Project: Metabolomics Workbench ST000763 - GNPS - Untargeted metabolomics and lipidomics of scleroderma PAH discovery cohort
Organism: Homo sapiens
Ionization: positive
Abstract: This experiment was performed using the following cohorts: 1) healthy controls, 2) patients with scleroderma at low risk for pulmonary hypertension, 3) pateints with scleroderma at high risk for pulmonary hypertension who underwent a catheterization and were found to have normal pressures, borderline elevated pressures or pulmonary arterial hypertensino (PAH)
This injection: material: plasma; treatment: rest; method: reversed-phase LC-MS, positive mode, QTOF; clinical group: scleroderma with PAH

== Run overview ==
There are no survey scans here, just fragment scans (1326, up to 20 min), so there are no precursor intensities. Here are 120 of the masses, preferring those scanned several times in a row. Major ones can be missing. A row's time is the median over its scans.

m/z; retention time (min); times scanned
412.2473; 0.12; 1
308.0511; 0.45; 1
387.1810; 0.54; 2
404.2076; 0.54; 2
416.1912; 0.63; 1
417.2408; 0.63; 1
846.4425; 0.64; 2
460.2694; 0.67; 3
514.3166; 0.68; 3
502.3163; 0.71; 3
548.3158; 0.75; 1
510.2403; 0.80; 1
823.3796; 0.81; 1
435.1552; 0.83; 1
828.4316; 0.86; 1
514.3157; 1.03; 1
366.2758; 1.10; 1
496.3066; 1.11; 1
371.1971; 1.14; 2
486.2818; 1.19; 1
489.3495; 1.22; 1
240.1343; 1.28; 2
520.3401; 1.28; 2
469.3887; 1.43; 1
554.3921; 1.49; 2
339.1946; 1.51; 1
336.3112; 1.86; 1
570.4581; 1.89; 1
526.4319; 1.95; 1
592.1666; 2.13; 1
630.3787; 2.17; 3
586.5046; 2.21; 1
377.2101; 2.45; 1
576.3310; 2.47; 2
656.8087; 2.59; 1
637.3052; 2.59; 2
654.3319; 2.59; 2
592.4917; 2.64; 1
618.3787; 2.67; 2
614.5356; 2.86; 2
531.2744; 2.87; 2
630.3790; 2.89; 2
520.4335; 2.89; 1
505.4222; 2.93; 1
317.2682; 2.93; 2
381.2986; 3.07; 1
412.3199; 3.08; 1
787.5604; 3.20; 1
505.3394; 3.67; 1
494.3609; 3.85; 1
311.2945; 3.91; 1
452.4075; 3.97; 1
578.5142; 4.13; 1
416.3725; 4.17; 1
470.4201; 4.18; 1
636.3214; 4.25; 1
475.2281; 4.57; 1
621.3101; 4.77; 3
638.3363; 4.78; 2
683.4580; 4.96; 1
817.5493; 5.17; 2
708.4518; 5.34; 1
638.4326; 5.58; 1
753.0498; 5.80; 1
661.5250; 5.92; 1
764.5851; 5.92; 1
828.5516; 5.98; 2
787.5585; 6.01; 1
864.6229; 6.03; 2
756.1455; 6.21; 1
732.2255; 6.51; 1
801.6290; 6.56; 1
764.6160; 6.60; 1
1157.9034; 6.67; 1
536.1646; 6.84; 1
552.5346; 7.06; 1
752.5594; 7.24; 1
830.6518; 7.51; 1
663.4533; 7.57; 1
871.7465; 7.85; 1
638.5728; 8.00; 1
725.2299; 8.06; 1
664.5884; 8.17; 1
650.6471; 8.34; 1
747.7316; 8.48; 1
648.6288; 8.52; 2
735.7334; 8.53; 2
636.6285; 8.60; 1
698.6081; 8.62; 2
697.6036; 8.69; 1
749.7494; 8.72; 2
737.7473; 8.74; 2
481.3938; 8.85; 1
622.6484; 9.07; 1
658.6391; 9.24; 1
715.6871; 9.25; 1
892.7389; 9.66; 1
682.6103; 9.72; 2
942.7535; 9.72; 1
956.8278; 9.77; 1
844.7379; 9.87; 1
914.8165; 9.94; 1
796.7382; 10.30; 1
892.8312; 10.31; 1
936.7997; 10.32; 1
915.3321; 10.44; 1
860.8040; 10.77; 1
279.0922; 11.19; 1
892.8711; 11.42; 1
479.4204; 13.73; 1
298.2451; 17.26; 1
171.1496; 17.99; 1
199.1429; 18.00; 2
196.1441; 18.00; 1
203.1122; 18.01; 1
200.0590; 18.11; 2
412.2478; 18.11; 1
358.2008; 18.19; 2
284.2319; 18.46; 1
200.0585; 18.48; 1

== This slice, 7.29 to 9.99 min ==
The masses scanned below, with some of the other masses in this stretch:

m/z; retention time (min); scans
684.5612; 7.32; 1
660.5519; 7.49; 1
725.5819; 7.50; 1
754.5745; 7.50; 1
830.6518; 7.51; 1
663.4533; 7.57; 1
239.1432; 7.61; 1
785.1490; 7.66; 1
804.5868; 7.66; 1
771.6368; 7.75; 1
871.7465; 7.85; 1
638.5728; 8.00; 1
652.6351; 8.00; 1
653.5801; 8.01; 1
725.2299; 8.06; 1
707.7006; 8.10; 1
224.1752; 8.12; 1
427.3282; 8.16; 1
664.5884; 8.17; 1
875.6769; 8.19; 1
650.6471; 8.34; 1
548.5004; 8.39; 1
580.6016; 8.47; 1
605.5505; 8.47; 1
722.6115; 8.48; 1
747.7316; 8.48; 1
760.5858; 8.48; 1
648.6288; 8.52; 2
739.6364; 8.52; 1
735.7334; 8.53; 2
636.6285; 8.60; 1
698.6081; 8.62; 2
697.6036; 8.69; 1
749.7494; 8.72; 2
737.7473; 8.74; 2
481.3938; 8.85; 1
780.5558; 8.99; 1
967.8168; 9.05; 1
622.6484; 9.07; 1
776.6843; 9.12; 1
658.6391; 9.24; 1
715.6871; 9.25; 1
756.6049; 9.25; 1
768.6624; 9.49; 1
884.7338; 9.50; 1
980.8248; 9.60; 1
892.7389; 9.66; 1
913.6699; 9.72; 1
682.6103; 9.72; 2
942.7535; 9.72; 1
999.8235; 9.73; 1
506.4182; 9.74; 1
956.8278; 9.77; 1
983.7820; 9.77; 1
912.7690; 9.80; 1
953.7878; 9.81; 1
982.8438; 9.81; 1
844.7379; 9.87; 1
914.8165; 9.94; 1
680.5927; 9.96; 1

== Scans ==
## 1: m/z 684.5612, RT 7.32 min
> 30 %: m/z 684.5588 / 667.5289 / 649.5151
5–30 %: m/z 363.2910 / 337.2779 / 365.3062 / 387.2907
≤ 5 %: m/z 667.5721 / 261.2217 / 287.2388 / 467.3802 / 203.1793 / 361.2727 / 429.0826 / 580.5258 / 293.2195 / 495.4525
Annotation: Ion formula probably C36H78NO10+. This spectrum alone may not be enough to confirm it.

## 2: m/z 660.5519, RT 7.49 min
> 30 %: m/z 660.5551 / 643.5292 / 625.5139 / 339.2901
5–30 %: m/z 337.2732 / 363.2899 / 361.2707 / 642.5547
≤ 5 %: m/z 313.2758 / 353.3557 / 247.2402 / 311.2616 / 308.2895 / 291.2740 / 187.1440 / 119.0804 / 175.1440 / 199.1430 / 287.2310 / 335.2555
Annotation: Ion formula probably C39H75NNaO5+. This ion alone may not settle the call. (p = 0.87).
Peak assignments:
  335.2555 C19H36NaO3+
  339.2901 C21H39O3+
  361.2707 C21H38NaO3+
  363.2899 C23H39O3+
  643.5292 C39H72NaO5+ (loss of NH3)
  660.5551 C39H75NNaO5+ (precursor)

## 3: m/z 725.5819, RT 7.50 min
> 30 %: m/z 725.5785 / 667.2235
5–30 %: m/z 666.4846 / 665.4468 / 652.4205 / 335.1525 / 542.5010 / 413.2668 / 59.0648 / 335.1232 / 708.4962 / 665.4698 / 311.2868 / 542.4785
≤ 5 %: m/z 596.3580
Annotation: Ion formula probably C45H77N2O5+. This ion alone may not settle the call.

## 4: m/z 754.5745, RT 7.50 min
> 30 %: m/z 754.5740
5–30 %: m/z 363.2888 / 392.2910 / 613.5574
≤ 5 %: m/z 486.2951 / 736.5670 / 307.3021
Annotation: Tentatively the lipid PE O-38:4 (C43H80NO7P, [M+H]+). (p = 0.60).
Peak assignments:
  363.2888 C23H39O3+
  392.2910 C20H43NO4P+
  613.5574 C41H73O3+
  736.5670 C43H79NO6P+ (loss of H2O)
  754.5740 C43H81NO7P+ (precursor)

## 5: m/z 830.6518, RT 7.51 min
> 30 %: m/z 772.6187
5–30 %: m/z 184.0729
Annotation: Tentatively the lipid HexCer 42:3;O2 (C48H89NO8, [M+Na]+). This ion alone may not settle the call. (p = 0.68)

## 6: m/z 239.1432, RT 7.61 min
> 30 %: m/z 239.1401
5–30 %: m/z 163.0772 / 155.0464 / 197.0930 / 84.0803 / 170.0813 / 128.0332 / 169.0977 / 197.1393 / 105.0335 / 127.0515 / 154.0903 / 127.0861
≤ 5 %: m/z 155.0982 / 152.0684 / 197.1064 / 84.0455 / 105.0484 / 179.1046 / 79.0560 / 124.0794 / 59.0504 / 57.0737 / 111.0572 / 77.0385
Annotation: Fragments with one fitting formula: 77.0385 C6H5+. No formula scored well. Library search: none.

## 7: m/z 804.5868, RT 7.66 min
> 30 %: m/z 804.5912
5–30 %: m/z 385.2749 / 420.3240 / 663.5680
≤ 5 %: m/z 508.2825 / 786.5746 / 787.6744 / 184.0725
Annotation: Likely the lipid PE O-42:7 (C47H82NO7P, [M+H]+). (p = 0.74).
Peak assignments:
  184.0725 C5H15NO4P+
  385.2749 C25H37O3+
  508.2825 C27H43NO6P+
  804.5912 C47H83NO7P+ (precursor)

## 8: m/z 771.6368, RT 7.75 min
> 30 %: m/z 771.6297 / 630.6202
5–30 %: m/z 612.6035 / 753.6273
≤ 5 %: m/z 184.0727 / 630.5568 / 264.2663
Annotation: Precursor loses H2O to 753.6273, C2H8NO4P to 630.6202. No formula scored well. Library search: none.

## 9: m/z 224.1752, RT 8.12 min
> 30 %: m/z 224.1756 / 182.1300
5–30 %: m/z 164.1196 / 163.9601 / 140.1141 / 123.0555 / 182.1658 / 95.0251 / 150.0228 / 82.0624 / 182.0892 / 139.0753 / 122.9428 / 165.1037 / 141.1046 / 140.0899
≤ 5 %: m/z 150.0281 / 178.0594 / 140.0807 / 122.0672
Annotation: Precursor loses C2H2O to 182.1658. Fragments with one fitting formula: 123.0555 C6H7N2O+. No formula scored well. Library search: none.

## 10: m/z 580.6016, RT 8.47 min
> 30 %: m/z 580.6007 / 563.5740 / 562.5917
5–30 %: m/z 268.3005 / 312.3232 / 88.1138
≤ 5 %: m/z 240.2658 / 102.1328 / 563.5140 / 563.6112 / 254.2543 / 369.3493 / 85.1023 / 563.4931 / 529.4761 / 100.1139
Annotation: C38H78NO2+; most likely C38H77NO2 as [M+H]+. No structure assigned. This scan alone may not settle the call. (p = 0.92).
Peak assignments:
  268.3005 C18H38N+
  562.5917 C38H76NO+ (loss of H2O)
  563.5740 C38H75O2+ (loss of NH3)
  580.6007 C38H78NO2+ (precursor)
Ranked candidates for C38H77NO2 [M+H]+:
  N-[(2S,3R)-3-hydroxyoctadecan-2-yl]icosanamide, CCCCCCCCCCCCCCCCCCCC(=O)NC(C)C(O)CCCCCCCCCCCCCCC, p=0.26
  N-(1-hydroxyoctadecan-2-yl)icosanamide, CCCCCCCCCCCCCCCCCCCC(=O)NC(CO)CCCCCCCCCCCCCCCC, p=0.09
  none of these, p=0.65

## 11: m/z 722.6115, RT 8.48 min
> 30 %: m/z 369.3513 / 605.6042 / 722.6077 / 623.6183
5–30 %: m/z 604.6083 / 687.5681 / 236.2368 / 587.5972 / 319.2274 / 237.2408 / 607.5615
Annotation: C47H80NO4+; most likely C47H76O4 as [M+NH4]+. No structure assigned. (p = 0.76).
Peak assignments:
  236.2368 C16H30N+
  319.2274 C20H31O3+
  369.3513 C27H45+
  605.6042 C44H77+
  687.5681 C47H75O3+ (loss of H2O + NH3)
  722.6077 C47H80NO4+ (precursor)

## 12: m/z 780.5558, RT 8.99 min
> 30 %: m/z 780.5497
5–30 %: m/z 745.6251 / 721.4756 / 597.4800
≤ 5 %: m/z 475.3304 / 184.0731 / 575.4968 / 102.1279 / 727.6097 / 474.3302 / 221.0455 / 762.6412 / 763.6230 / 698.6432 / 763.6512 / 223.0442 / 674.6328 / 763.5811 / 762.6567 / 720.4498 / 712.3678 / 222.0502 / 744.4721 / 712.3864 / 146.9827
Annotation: Ion formula probably C44H79NO8P+.

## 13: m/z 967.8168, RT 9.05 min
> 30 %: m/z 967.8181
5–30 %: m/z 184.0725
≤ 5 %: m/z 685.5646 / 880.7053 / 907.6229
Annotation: Ion formula probably C57H112N2O7P+.
Peak assignments:
  184.0725 C5H15NO4P+
  685.5646 C39H78N2O5P+
  967.8181 C57H112N2O7P+ (precursor)

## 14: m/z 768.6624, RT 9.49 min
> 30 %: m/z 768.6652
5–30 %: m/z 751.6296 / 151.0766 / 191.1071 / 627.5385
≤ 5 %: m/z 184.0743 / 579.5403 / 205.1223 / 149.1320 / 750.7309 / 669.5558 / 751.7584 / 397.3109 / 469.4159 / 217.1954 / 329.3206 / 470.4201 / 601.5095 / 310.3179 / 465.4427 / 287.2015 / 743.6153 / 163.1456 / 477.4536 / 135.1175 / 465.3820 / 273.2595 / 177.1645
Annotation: Ion formula probably C53H86NO2+.

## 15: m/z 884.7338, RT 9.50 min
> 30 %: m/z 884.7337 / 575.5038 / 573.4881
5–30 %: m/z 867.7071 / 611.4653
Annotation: Ion formula probably C55H98NO7+.
Peak assignments:
  573.4881 C37H65O4+
  575.5038 C37H67O4+
  611.4653 C39H63O5+
  867.7071 C55H95O7+ (loss of NH3)
  884.7337 C55H98NO7+ (precursor)

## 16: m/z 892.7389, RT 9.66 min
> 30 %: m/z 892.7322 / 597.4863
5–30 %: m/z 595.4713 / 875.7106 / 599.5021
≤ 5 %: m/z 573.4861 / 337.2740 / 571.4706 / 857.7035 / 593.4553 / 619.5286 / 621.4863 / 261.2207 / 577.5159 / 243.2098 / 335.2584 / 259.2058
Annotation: Lipid: TG 54:8 (C57H94O6, [M+NH4]+). Only the total of carbons and double bonds is known.
Peak assignments:
  243.2098 C18H27+
  259.2058 C18H27O+
  261.2207 C18H29O+
  335.2584 C21H35O3+
  337.2740 C21H37O3+
  571.4706 C37H63O4+
  573.4861 C37H65O4+
  593.4553 C39H61O4+
  595.4713 C39H63O4+
  597.4863 C39H65O4+
  599.5021 C39H67O4+
  619.5286 C39H71O5+
  621.4863 C41H65O4+
  857.7035 C57H93O5+ (loss of H2O + NH3)
  875.7106 C57H95O6+ (loss of NH3)
  892.7322 C57H98NO6+ (precursor)

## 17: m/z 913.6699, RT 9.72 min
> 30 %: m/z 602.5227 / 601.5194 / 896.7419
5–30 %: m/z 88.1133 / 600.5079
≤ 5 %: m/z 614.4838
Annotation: Elutes with scan 16, and together they fit one molecule, C57H94O6, as [M+NH4]+ there and [M+K]+ here. That would make the ion C57H94KO6+.
Peak assignments:
  601.5194 C39H69O4+
  602.5227 C41H71K+•

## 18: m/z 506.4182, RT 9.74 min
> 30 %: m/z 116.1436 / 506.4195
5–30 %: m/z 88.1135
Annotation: Fragments with one fitting formula: 116.1436 C7H18N+. Formula candidates: C31H56NO4+ 0.31. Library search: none.

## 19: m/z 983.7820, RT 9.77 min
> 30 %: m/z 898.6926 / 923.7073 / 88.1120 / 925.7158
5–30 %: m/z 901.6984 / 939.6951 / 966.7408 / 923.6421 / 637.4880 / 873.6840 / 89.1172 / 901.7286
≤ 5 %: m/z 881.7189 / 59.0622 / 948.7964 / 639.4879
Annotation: Ion formula probably C63H103N2O6+. This ion alone may not settle the call. (p = 0.65).
Peak assignments:
  88.1120 C5H14N+
  639.4879 C43H63N2O2+
  881.7189 C58H93N2O4+
  898.6926 C58H92NO6+ (loss of C5H11N)
  901.6984 C57H93N2O6+ (loss of C6H10)
  901.7286 C59H97O6+ (loss of C4H6N2)
  925.7158 C60H95NO6+•

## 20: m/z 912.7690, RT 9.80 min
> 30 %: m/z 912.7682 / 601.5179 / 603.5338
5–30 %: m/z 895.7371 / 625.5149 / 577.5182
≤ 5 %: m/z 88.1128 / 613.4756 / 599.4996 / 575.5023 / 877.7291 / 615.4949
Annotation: Ion formula probably C57H102NO7+.
Peak assignments:
  575.5023 C37H67O4+
  577.5182 C37H69O4+
  601.5179 C39H69O4+
  603.5338 C39H71O4+
  877.7291 C57H97O6+ (loss of H2O + NH3)
  895.7371 C57H99O7+ (loss of NH3)
  912.7682 C57H102NO7+ (precursor)

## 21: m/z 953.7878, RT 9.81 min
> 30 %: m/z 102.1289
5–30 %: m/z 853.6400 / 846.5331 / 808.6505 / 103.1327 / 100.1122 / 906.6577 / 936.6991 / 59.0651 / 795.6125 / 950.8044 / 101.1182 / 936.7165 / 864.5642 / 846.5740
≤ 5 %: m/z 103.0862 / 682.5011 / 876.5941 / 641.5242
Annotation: Ion formula probably C59H105N2O7+. This ion alone may not settle the call.

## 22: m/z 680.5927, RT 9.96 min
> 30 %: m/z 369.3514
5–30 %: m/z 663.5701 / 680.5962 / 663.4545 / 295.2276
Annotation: C45H78NO3+; most likely C45H74O3 as [M+NH4]+. No structure assigned. (p = 0.99).
Peak assignments:
  295.2276 C18H31O3+
  369.3514 C27H45+
  663.5701 C45H75O3+ (loss of NH3)
  680.5962 C45H78NO3+ (precursor)
Ranked candidates for C45H74O3 [M+NH4]+:
  CCCCCc1oc(CCCCCCC(=O)OC2CCC3(C)C(=CCC4C3CCC3(C)C(C(C)CCCC(C)C)CCC43)C2)c(C)c1C, p=0.14
  CCCc1oc(CCCCCCCCC(=O)OC2CCC3(C)C(=CCC4C3CCC3(C)C(C(C)CCCC(C)C)CCC43)C2)c(C)c1C, p=0.10
  none of these, p=0.76

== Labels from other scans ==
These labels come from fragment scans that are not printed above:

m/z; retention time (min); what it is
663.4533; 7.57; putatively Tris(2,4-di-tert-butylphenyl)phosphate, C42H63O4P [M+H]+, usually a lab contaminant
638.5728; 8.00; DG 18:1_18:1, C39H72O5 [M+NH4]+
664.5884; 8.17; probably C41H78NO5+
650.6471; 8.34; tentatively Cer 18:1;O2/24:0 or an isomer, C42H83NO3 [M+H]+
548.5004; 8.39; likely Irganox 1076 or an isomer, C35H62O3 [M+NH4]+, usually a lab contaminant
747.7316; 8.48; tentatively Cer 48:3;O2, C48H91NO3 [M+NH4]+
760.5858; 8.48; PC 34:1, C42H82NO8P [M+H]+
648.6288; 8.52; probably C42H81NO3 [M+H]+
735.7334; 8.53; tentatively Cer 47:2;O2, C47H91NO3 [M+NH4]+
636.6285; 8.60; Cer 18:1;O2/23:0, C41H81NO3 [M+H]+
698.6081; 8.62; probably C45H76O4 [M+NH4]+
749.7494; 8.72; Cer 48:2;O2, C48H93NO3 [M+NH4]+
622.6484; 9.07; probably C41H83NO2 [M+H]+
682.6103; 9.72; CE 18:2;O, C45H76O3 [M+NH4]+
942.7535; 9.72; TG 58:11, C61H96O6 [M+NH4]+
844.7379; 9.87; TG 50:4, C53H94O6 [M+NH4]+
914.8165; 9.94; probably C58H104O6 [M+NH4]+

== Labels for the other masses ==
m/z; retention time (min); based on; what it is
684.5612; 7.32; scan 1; tentatively C36H78NO10+
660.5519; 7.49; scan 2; tentatively C39H75NNaO5+
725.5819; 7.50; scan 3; tentatively C45H77N2O5+
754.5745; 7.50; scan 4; tentatively PE O-38:4, C43H80NO7P [M+H]+
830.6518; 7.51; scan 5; tentatively HexCer 42:3;O2, C48H89NO8 [M+Na]+
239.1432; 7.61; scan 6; unassigned
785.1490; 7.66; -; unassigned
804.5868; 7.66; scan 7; likely PE O-42:7, C47H82NO7P [M+H]+
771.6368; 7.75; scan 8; unassigned
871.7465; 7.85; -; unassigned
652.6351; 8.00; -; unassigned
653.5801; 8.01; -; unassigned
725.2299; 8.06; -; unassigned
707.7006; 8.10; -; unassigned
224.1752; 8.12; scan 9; unassigned
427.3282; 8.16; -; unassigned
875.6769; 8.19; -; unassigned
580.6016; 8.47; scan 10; probably C38H77NO2 [M+H]+
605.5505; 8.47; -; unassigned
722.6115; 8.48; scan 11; probably C47H76O4 [M+NH4]+
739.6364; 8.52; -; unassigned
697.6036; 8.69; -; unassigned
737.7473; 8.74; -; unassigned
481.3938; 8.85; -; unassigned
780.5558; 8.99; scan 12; tentatively C44H79NO8P+
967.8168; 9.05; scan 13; tentatively C57H112N2O7P+
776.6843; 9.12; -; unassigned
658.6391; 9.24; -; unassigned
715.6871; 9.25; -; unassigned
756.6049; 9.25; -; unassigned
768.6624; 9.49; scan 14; tentatively C53H86NO2+
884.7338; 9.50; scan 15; tentatively C55H98NO7+
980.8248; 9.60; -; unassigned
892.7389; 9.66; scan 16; TG 54:8, C57H94O6 [M+NH4]+
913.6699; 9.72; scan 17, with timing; probably [M+K]+ of the molecule that gives 892.7389 (TG 54:8)
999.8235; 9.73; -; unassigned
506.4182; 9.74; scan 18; unassigned
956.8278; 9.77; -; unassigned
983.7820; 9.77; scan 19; tentatively C63H103N2O6+
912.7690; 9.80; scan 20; tentatively C57H102NO7+
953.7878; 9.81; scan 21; tentatively C59H105N2O7+
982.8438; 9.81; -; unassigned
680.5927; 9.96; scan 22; probably C45H74O3 [M+NH4]+

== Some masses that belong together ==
- At 9.66 min, 2 masses probably come from one molecule, TG 54:8 (C57H94O6): 892.7389 [M+NH4]+ and 913.6699 [M+K]+.